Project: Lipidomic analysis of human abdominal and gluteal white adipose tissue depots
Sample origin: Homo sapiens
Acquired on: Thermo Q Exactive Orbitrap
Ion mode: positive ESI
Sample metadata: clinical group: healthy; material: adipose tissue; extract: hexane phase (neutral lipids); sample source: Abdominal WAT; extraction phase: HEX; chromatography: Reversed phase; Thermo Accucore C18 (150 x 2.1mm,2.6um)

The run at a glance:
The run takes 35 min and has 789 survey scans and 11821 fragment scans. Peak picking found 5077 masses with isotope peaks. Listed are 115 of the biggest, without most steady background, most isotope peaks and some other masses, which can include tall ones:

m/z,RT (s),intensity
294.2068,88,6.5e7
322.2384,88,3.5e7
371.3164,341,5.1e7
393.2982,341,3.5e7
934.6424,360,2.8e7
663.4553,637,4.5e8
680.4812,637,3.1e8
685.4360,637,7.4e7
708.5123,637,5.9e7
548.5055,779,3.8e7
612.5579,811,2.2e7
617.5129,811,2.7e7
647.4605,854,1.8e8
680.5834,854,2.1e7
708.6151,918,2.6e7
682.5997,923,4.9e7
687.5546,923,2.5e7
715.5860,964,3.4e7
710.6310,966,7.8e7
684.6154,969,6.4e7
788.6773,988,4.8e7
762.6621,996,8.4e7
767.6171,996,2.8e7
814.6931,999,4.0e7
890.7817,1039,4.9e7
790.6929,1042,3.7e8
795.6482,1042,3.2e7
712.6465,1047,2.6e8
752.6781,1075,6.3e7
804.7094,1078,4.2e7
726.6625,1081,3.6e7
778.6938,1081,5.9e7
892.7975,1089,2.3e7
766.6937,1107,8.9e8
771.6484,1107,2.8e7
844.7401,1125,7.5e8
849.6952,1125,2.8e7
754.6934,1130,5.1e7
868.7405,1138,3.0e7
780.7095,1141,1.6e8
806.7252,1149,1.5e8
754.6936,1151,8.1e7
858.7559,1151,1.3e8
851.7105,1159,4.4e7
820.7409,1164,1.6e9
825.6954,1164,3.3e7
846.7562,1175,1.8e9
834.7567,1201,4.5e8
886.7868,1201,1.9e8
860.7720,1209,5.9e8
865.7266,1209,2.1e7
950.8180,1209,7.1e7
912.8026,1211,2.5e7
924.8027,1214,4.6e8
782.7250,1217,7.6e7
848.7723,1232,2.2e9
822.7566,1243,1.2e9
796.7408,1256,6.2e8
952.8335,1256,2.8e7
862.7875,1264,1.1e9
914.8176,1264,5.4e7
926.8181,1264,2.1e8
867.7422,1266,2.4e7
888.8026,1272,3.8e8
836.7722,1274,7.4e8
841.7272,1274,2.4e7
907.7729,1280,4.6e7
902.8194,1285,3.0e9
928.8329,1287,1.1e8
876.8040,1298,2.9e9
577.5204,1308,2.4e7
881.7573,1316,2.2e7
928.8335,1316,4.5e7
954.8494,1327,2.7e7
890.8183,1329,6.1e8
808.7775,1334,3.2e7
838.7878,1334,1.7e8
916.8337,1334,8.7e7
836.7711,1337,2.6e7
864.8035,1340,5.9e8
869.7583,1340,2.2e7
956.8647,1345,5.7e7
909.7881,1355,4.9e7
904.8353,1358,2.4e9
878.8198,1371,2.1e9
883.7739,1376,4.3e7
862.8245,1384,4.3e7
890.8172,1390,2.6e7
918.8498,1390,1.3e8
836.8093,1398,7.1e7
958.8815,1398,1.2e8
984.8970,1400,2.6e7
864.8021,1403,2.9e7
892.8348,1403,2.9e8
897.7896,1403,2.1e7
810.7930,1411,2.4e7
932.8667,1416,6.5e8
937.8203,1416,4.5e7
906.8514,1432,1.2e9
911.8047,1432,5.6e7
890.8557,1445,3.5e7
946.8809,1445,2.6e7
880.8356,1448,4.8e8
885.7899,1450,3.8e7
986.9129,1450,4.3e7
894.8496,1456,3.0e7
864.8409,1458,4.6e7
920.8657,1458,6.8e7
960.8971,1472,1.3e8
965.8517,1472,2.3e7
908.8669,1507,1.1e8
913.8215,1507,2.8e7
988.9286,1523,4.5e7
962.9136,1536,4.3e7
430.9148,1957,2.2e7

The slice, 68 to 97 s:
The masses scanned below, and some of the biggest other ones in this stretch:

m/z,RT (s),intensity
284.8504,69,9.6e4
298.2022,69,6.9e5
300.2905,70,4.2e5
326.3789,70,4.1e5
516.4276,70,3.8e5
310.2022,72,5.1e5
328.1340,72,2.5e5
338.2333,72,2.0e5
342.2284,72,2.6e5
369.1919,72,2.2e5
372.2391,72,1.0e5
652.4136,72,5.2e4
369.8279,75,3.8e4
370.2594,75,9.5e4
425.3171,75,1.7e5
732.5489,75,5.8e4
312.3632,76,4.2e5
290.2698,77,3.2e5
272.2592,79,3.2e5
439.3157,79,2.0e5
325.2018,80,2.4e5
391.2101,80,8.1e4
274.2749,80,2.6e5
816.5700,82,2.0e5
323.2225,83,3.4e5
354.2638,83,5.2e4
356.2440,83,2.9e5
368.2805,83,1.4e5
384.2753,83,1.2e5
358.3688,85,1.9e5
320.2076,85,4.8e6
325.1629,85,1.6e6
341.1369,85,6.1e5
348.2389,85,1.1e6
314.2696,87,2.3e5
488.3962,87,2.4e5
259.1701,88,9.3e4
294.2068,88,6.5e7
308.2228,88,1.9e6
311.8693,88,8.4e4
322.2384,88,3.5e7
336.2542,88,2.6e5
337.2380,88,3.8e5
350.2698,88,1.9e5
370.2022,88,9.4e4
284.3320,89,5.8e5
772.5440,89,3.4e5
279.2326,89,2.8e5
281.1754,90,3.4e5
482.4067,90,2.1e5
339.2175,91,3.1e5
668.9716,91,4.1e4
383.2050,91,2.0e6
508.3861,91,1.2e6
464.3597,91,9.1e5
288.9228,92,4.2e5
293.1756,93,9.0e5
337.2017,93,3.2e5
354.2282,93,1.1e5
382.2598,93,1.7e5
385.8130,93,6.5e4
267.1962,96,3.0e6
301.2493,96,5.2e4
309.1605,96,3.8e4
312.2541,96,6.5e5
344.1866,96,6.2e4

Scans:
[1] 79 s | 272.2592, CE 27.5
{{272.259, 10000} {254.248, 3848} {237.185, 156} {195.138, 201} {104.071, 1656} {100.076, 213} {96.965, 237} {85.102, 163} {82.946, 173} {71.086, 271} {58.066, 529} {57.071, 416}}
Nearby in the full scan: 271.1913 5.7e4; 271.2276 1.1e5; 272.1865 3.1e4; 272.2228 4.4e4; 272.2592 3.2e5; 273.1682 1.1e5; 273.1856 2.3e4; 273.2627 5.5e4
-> [M+H]+ of C16H33NO2; a weak lead is 2-(Dodecyldimethylammonio)acetate, CCCCCCCCCCCC[N+](C)(C)CC(=O)[O-] or something close to it. Estimated probability 0.69.
Peaks: 57.071 = C4H9+ | 58.066 = C3H8N+ | 71.086 = C5H11+ | 85.102 = C6H13+ | 100.076 = C5H10NO+ | 104.071 = C4H10NO2+ | 254.248 = C16H32NO+ (H2O lost) | 272.259 = precursor

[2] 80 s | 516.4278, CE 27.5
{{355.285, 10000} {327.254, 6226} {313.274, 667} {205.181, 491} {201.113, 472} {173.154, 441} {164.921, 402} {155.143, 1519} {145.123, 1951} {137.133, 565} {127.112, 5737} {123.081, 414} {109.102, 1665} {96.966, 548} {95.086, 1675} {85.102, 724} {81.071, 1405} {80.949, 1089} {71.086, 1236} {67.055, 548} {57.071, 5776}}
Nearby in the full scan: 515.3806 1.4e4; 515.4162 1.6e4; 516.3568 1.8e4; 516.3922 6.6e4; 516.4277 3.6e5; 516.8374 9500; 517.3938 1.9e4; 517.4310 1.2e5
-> Ion formula C29H58NO6+; adduct and structure open. Estimated probability 1.00. Likely class: Glycerolipids.
Peaks: 57.071 = C4H9+ | 67.055 = C5H7+ | 71.086 = C5H11+ | 81.071 = C6H9+ | 85.102 = C6H13+ | 95.086 = C7H11+ | 109.102 = C8H13+ | 123.081 = C8H11O+ | 127.112 = C8H15O+ | 145.123 = C8H17O2+ | 155.143 = C10H19O+ | 173.154 = C10H21O2+ | 201.113 = C10H17O4+ | 205.181 = C11H25O3+

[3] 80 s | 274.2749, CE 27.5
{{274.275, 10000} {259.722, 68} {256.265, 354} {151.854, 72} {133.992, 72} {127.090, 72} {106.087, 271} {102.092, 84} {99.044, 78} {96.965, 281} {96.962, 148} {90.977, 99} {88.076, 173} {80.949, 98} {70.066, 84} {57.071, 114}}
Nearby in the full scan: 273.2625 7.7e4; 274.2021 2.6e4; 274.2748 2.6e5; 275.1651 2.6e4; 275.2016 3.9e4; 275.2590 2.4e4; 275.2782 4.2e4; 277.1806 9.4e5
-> [M+H]+ of C16H35NO2; a weak lead is Lauryldiethanolamine, CCCCCCCCCCCCN(CCO)CCO or something close to it. Estimated probability 0.56.
Peaks: 57.071 = C4H9+ | 70.066 = C4H8N+ | 88.076 = C4H10NO+ | 102.092 = C5H12NO+ | 106.087 = C4H12NO2+ | 256.265 = C16H34NO+ (H2O lost) | 274.275 = precursor
Candidates, with the chance of each: Lauryldiethanolamine, CCCCCCCCCCCCN(CCO)CCO as [M+H]+, p=0.34 | Palmitic acid, CCCCCCCCCCCCCCCC(=O)O as [M+NH4]+, p=0.28 | something else, p=0.38

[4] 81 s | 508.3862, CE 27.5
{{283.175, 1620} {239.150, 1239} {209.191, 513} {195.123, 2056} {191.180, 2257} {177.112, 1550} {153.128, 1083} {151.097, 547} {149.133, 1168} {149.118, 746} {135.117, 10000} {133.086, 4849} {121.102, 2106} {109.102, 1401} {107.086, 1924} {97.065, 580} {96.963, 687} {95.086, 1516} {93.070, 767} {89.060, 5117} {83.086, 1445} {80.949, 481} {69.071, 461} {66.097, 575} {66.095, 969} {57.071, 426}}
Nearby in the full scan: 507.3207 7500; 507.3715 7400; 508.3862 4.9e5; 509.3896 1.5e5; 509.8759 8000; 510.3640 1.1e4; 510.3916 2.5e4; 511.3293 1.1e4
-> C26H54NO8+; most likely C26H50O8 as [M+NH4]+. No structure assigned. Estimated probability 0.78.
Peaks: 57.071 = C4H9+ | 69.071 = C5H9+ | 83.086 = C6H11+ | 89.060 = C4H9O2+ | 93.070 = C7H9+ | 95.086 = C7H11+ | 97.065 = C6H9O+ | 107.086 = C8H11+ | 109.102 = C8H13+ | 133.086 = C6H13O3+ | 151.097 = C6H15O4+ | 153.128 = C10H17O+ | 177.112 = C8H17O4+ | 191.180 = C14H23+ | 195.123 = C8H19O5+ | 209.191 = C14H25O+ | 239.150 = C10H23O6+

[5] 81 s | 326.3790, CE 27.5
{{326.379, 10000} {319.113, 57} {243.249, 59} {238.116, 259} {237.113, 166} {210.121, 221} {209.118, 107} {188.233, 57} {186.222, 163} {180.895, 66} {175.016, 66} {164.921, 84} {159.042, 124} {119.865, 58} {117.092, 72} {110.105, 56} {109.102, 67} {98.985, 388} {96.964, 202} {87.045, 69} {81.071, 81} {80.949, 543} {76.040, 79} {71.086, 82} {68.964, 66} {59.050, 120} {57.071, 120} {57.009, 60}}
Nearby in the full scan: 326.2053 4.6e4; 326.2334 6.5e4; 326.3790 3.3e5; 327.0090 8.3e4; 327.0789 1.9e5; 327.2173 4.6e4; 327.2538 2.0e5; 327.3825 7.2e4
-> Ion formula probably C22H48N+. This spectrum alone may not be enough to confirm it.

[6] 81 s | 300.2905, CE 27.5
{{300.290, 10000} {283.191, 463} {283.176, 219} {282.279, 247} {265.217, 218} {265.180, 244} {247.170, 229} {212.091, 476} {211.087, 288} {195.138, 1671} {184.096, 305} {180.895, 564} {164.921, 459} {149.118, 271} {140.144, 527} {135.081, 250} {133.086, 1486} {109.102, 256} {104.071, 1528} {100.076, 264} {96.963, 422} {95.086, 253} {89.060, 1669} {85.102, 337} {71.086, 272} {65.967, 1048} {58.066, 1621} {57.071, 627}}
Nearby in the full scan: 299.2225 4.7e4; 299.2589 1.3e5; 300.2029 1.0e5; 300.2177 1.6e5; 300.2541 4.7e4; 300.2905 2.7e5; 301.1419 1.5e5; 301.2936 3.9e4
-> Ion formula C18H38NO2+; adduct and structure open. The spectrum may be mixed.

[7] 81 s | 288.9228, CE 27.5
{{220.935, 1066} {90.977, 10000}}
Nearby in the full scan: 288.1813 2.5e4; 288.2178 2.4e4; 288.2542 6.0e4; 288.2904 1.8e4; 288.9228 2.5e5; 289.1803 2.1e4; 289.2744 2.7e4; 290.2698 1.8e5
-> Reads as inorganic or metal-containing ion. Estimated probability 0.80.

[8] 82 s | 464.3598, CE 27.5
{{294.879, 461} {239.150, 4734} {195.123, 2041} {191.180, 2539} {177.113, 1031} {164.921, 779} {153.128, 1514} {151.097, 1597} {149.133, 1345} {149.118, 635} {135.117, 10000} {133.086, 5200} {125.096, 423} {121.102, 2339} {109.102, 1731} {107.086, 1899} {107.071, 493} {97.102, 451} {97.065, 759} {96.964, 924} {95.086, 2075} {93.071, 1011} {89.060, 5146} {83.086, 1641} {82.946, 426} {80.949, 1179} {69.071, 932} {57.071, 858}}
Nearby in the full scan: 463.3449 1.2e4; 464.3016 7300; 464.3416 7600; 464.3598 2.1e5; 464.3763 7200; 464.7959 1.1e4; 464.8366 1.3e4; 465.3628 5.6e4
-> Ion formula probably C24H50NO7+. This spectrum alone may not be enough to confirm it. Estimated probability 0.81.
Peaks: 57.071 = C4H9+ | 69.071 = C5H9+ | 83.086 = C6H11+ | 93.071 = C7H9+ | 95.086 = C7H11+ | 97.065 = C6H9O+ | 97.102 = C7H13+ | 107.071 = C4H11O3+ | 107.086 = C8H11+ | 109.102 = C8H13+ | 125.096 = C8H13O+ | 151.097 = C6H15O4+ | 153.128 = C10H17O+ | 191.180 = C14H23+ | 195.123 = C8H19O5+ | 239.150 = C10H23O6+
Candidates for C24H46O7 [M+NH4]+, with the chance of each: Tetraethylene glycol di(2-ethylhexanoate), CCCCC(CC)C(=O)OCCOCCOCCOCCOC(=O)C(CC)CCCC, p=0.48 | 2-[2-[2-(2-octanoyloxyethoxy)ethoxy]ethoxy]ethyl octanoate, CCCCCCCC(=O)OCCOCCOCCOCCOC(=O)CCCCCCC, p=0.03 | something else, p=0.49

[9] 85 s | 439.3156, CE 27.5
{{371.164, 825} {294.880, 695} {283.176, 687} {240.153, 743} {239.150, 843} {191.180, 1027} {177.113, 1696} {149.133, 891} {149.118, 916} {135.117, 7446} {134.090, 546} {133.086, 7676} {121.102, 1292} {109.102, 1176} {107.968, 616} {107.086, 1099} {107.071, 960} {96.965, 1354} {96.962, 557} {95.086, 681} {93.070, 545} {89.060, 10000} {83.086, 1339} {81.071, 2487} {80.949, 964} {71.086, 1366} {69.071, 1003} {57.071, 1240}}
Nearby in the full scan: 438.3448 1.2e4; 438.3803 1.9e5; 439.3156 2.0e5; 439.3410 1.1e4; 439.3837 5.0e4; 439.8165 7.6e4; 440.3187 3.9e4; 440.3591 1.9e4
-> Small ions: 133.086 C6H13O3+, 109.102 C8H13+, 107.086 C8H11+, 107.071 C4H11O3+, 95.086 C7H11+, 93.070 C7H9+, 89.060 C4H9O2+, 83.086 C6H11+, 81.071 C6H9+, 71.086 C5H11+, 69.071 C5H9+.

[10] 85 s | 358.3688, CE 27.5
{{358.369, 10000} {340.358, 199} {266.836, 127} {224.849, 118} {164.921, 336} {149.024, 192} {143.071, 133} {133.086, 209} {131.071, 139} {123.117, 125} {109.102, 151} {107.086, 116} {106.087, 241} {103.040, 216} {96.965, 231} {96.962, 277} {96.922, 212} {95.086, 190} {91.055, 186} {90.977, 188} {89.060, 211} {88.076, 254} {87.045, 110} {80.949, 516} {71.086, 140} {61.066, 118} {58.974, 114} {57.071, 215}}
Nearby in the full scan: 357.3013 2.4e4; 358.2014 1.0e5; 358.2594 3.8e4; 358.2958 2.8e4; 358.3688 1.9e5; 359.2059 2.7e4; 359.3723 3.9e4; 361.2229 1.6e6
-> Ion formula C22H48NO2+; adduct and structure open. A better scan would help confirm this. The spectrum may be mixed.

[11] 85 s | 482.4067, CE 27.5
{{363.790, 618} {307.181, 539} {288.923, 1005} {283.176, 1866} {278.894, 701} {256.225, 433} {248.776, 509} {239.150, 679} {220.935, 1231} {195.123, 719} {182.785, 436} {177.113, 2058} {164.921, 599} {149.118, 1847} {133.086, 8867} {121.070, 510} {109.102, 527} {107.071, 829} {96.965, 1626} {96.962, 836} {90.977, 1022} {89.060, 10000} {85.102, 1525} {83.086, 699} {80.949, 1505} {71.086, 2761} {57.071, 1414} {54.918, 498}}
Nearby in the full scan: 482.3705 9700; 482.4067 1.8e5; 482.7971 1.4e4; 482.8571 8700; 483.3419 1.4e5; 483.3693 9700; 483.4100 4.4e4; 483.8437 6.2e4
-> C25H56NO7+; most likely C25H52O7 as [M+NH4]+. No structure assigned. Estimated probability 0.88.
Peaks: 57.071 = C4H9+ | 71.086 = C5H11+ | 83.086 = C6H11+ | 85.102 = C6H13+ | 107.071 = C4H11O3+ | 109.102 = C8H13+ | 195.123 = C8H19O5+ | 239.150 = C10H23O6+ | 283.176 = C12H27O7+
Candidates for C25H52O7 [M+NH4]+, with the chance of each: CCCCCCCCCCCCCOCCOCCOCCOCCOCCOCCO, p=0.23 | CCCCCCCCCCCC(C)OCCOCCOCCOCCOCCOCCO (in silico), p=0.06 | something else, p=0.71

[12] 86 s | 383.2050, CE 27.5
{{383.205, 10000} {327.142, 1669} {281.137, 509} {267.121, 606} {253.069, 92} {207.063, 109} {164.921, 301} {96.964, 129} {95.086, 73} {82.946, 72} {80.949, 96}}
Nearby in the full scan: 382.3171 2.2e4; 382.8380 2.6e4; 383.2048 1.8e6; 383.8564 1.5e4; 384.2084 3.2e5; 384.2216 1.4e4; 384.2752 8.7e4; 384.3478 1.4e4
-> Ion formula C18H32NaO7+; adduct and structure open.

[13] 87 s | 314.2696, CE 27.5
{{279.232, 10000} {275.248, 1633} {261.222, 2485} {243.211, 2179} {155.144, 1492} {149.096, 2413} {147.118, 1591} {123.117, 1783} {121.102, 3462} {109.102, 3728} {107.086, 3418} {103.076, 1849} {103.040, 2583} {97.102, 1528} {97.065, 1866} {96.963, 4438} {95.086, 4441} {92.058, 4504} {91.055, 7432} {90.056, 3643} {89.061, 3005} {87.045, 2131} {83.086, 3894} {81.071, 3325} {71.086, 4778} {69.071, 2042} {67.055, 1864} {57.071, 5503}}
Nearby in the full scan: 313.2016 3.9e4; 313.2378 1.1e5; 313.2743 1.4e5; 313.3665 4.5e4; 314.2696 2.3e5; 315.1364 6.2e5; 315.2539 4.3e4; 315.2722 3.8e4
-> Ion formula C18H36NO3+; adduct and structure open. Estimated probability 0.99.
Peaks: 57.071 = C4H9+ | 67.055 = C5H7+ | 69.071 = C5H9+ | 71.086 = C5H11+ | 81.071 = C6H9+ | 83.086 = C6H11+ | 87.045 = C4H7O2+ | 91.055 = C7H7+ | 95.086 = C7H11+ | 97.065 = C6H9O+ | 97.102 = C7H13+ | 103.040 = C4H7O3+ | 103.076 = C5H11O2+ | 107.086 = C8H11+ | 109.102 = C8H13+ | 147.118 = C11H15+ | 149.096 = C10H13O+ | 155.144 = C10H19O+ | 243.211 = C18H27+

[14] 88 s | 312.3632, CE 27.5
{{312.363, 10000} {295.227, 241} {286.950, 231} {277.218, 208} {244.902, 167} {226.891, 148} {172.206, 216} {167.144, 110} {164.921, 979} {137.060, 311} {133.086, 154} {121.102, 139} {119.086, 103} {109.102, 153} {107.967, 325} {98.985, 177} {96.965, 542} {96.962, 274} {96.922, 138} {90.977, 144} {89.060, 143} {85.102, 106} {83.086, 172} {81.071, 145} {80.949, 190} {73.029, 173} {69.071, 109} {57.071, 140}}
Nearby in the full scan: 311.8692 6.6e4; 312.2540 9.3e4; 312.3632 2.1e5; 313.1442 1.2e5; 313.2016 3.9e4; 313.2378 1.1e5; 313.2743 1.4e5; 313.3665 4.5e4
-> Small ions: 109.102 C8H13+, 89.060 C4H9O2+, 85.102 C6H13+, 83.086 C6H11+, 81.071 C6H9+, 73.029 C3H5O2+, 69.071 C5H9+. The spectrum may be mixed.

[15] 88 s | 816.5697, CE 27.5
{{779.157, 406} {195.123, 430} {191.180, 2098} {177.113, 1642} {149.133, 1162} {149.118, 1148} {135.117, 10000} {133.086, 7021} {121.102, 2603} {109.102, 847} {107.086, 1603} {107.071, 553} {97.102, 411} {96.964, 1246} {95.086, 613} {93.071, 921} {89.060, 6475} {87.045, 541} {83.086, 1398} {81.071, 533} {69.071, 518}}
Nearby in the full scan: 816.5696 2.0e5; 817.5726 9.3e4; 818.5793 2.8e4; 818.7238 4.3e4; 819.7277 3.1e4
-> Ion formula probably C40H82NO15+. This spectrum alone may not be enough to confirm it. Estimated probability 0.83.
Peaks: 69.071 = C5H9+ | 81.071 = C6H9+ | 83.086 = C6H11+ | 87.045 = C4H7O2+ | 89.060 = C4H9O2+ | 93.071 = C7H9+ | 95.086 = C7H11+ | 97.102 = C7H13+ | 107.071 = C4H11O3+ | 107.086 = C8H11+ | 109.102 = C8H13+ | 133.086 = C6H13O3+ | 177.113 = C8H17O4+ | 191.180 = C14H23+ | 195.123 = C8H19O5+
Candidates for C40H78O15 [M+NH4]+, with the chance of each: CCCCCCCC(=O)OCCOCCOCCOCCOCCOCCOCCOCCOCCOCCOCCOCCOC(=O)CCCCCCC, p=0.31 | CCCCCCCCCC(=O)OCCOCCOCCOCCOCCOCCOCCOCCOCCOCCOCCOCCOC(=O)CCCCC, p=0.08 | CCCCC(CC)C(=O)OCCOCCOCCOCCOCCOCCOCCOCCOCCOCCOCCOCCOC(=O)C(CC)CCCC, p=0.08 | CCCCCCCC(=O)OCCOCCOCCOCCOCCOCCOCCOCCOCCOCCOCCOCCOC(=O)C(CC)CCCC, p=0.06 | something else, p=0.47

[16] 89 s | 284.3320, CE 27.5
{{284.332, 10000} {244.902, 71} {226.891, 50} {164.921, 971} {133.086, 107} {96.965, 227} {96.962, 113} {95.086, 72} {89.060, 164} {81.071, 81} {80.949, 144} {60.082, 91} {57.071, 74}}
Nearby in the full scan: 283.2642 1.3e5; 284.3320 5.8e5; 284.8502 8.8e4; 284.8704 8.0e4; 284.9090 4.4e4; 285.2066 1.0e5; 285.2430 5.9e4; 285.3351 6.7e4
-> Ion formula probably C19H42N+. This spectrum alone may not be enough to confirm it.

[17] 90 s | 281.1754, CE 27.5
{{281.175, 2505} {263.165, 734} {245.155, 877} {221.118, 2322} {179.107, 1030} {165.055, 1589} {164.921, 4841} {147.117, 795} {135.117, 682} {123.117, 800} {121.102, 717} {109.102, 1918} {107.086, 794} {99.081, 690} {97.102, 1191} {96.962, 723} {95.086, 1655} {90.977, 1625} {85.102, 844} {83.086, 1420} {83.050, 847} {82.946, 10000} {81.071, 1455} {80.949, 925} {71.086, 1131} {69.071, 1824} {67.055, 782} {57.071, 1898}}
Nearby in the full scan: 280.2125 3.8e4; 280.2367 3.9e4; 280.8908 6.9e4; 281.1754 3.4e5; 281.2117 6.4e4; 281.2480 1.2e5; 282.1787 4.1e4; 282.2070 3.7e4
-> C16H25O4+; most likely C16H24O4 as [M+H]+. No structure assigned. Estimated probability 0.81.
Peaks: 57.071 = C4H9+ | 67.055 = C5H7+ | 69.071 = C5H9+ | 71.086 = C5H11+ | 81.071 = C6H9+ | 83.050 = C5H7O+ | 83.086 = C6H11+ | 85.102 = C6H13+ | 95.086 = C7H11+ | 97.102 = C7H13+ | 99.081 = C6H11O+ | 107.086 = C8H11+ | 109.102 = C8H13+ | 147.117 = C11H15+ | 165.055 = C9H9O3+ | 179.107 = C11H15O2+ | 221.118 = C13H17O3+ (C3H8O lost) | 245.155 = C16H21O2+ (2 H2O lost) | 263.165 = C16H23O3+ (H2O lost) | 281.175 = precursor

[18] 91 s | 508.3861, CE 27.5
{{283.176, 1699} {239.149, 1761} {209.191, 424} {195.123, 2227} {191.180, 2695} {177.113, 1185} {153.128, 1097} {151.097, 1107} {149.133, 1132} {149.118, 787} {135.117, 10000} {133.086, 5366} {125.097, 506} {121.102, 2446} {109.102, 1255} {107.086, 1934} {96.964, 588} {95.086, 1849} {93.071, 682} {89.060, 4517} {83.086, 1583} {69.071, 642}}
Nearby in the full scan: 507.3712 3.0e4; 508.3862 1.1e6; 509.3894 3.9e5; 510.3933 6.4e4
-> C26H54NO8+; most likely C26H50O8 as [M+NH4]+. No structure assigned. Estimated probability 0.78.
Peaks: 69.071 = C5H9+ | 83.086 = C6H11+ | 89.060 = C4H9O2+ | 93.071 = C7H9+ | 95.086 = C7H11+ | 107.086 = C8H11+ | 109.102 = C8H13+ | 125.097 = C8H13O+ | 133.086 = C6H13O3+ | 151.097 = C6H15O4+ | 153.128 = C10H17O+ | 177.113 = C8H17O4+ | 191.180 = C14H23+ | 195.123 = C8H19O5+ | 209.191 = C14H25O+ | 239.149 = C10H23O6+ | 283.176 = C12H27O7+

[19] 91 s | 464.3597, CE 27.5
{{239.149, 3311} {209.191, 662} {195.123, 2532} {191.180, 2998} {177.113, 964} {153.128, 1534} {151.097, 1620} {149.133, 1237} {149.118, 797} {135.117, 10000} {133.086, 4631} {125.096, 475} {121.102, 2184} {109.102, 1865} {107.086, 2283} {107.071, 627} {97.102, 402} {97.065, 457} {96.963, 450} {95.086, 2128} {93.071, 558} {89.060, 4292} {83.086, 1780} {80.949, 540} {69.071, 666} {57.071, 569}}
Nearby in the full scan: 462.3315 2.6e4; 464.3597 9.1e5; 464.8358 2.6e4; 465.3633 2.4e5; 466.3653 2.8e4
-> Ion formula probably C24H50NO7+. This spectrum alone may not be enough to confirm it. Estimated probability 0.81.
Peaks: 57.071 = C4H9+ | 69.071 = C5H9+ | 83.086 = C6H11+ | 93.071 = C7H9+ | 95.086 = C7H11+ | 97.065 = C6H9O+ | 97.102 = C7H13+ | 107.071 = C4H11O3+ | 107.086 = C8H11+ | 109.102 = C8H13+ | 125.096 = C8H13O+ | 151.097 = C6H15O4+ | 153.128 = C10H17O+ | 191.180 = C14H23+ | 195.123 = C8H19O5+ | 209.191 = C14H25O+ | 239.149 = C10H23O6+
Candidates for C24H46O7 [M+NH4]+, with the chance of each: Tetraethylene glycol di(2-ethylhexanoate), CCCCC(CC)C(=O)OCCOCCOCCOCCOC(=O)C(CC)CCCC, p=0.48 | 2-[2-[2-(2-octanoyloxyethoxy)ethoxy]ethoxy]ethyl octanoate, CCCCCCCC(=O)OCCOCCOCCOCCOC(=O)CCCCCCC, p=0.03 | something else, p=0.49

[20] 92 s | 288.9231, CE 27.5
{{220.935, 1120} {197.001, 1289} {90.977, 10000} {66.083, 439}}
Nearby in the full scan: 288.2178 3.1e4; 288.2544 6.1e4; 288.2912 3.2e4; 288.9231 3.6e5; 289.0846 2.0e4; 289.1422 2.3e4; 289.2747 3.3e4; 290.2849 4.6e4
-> Reads as inorganic or metal-containing ion. Estimated probability 0.80.

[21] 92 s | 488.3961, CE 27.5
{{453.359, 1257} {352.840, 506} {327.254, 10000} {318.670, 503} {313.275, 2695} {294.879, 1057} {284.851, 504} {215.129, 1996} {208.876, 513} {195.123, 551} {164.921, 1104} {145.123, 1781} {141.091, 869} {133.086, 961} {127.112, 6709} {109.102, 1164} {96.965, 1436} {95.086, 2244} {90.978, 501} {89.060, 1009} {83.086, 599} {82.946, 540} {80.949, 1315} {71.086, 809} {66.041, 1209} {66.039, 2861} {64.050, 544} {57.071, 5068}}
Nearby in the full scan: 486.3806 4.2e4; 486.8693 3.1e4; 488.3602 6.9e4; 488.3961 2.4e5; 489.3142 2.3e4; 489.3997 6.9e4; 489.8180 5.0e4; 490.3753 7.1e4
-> Ion formula probably C27H54NO6+.
Peaks: 57.071 = C4H9+ | 71.086 = C5H11+ | 83.086 = C6H11+ | 95.086 = C7H11+ | 109.102 = C8H13+ | 127.112 = C8H15O+ | 141.091 = C8H13O2+ | 145.123 = C8H17O2+ | 195.123 = C8H19O5+ | 215.129 = C11H19O4+ | 313.275 = C19H37O3+ | 327.254 = C19H35O4+ | 453.359 = C27H49O5+ (H2O + NH3 lost)

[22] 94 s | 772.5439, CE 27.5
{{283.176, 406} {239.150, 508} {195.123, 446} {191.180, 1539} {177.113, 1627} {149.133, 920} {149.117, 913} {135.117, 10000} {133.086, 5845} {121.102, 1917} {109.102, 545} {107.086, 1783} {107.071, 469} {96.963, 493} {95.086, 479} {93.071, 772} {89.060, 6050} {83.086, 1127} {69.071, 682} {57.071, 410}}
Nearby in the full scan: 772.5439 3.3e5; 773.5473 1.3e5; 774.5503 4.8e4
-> Ion formula probably C38H78NO14+. This spectrum alone may not be enough to confirm it. Estimated probability 0.80.
Peaks: 57.071 = C4H9+ | 69.071 = C5H9+ | 83.086 = C6H11+ | 89.060 = C4H9O2+ | 93.071 = C7H9+ | 95.086 = C7H11+ | 107.071 = C4H11O3+ | 107.086 = C8H11+ | 109.102 = C8H13+ | 133.086 = C6H13O3+ | 177.113 = C8H17O4+ | 191.180 = C14H23+ | 195.123 = C8H19O5+ | 239.150 = C10H23O6+ | 283.176 = C12H27O7+

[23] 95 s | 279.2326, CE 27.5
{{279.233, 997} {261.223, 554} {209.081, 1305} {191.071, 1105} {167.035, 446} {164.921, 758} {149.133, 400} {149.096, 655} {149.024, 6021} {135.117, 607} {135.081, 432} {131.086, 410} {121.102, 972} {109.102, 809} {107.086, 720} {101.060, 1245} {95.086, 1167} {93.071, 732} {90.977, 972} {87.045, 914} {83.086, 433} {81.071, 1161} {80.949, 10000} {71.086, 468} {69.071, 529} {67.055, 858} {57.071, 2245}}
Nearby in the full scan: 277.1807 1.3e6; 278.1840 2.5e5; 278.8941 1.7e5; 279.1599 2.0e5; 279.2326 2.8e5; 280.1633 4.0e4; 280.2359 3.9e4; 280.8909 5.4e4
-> Ion formula probably C18H31O2+. A better scan would help confirm this. Much of the strong signal is not assigned to this ion. The spectrum may be mixed.

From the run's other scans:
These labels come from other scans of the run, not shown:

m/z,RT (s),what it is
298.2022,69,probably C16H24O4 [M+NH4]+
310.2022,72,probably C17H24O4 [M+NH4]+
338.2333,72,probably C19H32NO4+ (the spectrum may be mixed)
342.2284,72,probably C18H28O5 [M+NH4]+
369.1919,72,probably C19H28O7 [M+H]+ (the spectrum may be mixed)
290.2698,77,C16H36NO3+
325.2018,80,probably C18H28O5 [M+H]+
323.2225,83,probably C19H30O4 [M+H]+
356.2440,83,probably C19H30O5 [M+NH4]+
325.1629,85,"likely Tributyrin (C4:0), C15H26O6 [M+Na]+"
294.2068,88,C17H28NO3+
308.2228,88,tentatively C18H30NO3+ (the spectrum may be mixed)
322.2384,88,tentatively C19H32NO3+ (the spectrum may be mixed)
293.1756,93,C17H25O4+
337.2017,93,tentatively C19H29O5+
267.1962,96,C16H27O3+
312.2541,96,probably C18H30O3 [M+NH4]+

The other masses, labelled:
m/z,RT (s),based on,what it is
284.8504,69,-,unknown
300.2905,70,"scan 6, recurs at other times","probably C18H38NO2+ (the spectrum may be mixed) (perhaps background, or a peak's tail)"
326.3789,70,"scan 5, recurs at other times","tentatively C22H48N+ (perhaps background, or a peak's tail)"
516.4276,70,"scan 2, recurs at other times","C29H58NO6+ (perhaps background, or a peak's tail)"
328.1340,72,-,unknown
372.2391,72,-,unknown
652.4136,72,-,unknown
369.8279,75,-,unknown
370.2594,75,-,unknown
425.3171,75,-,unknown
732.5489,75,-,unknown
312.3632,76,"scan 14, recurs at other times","unknown (perhaps background, or a peak's tail)"
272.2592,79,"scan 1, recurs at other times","tentatively 2-(Dodecyldimethylammonio)acetate or an isomer, C16H33NO2 [M+H]+, usually a lab contaminant (perhaps background, or a peak's tail)"
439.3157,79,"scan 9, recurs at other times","unknown (perhaps background, or a peak's tail)"
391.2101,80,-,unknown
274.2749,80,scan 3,"tentatively Lauryldiethanolamine or an isomer, C16H35NO2 [M+H]+, usually a lab contaminant"
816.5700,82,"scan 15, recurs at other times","tentatively C40H82NO15+ (perhaps background, or a peak's tail)"
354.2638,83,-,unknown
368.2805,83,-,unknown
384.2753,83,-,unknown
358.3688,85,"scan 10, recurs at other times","probably C22H48NO2+ (the spectrum may be mixed) (perhaps background, or a peak's tail)"
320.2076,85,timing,probably [M+NH4]+ of the molecule that gives 325.1629 (likely Tributyrin (C4:0))
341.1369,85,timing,probably [M+K]+ of the molecule that gives 325.1629 (likely Tributyrin (C4:0))
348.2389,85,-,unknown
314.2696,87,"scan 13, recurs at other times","C18H36NO3+ (perhaps background, or a peak's tail)"
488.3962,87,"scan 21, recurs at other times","tentatively C27H54NO6+ (perhaps background, or a peak's tail)"
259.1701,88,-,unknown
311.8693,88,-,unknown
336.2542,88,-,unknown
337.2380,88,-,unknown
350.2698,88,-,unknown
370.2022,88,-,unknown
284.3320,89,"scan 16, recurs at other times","tentatively C19H42N+ (perhaps background, or a peak's tail)"
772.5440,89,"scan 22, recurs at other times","tentatively C38H78NO14+ (perhaps background, or a peak's tail)"
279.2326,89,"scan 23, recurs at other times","tentatively C18H31O2+ (the spectrum may be mixed) (perhaps background, or a peak's tail)"
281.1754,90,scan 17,probably C16H24O4 [M+H]+
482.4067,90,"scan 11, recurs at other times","probably C25H52O7 [M+NH4]+ (perhaps background, or a peak's tail)"
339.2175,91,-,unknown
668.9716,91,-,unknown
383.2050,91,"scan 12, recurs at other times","probably C18H32NaO7+ (perhaps background, or a peak's tail)"
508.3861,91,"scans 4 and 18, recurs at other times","probably C26H50O8 [M+NH4]+ (perhaps background, or a peak's tail)"
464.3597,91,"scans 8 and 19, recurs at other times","tentatively C24H50NO7+ (perhaps background, or a peak's tail)"
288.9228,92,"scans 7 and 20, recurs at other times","probably an inorganic or metal-containing ion (perhaps background, or a peak's tail)"
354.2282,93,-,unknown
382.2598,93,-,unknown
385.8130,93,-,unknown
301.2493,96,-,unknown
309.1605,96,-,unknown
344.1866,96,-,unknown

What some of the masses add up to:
- At 85 s, 3 masses probably come from one molecule, likely Tributyrin (C4:0) (C15H26O6): 325.1629 [M+Na]+, 320.2076 [M+NH4]+ and 341.1369 [M+K]+.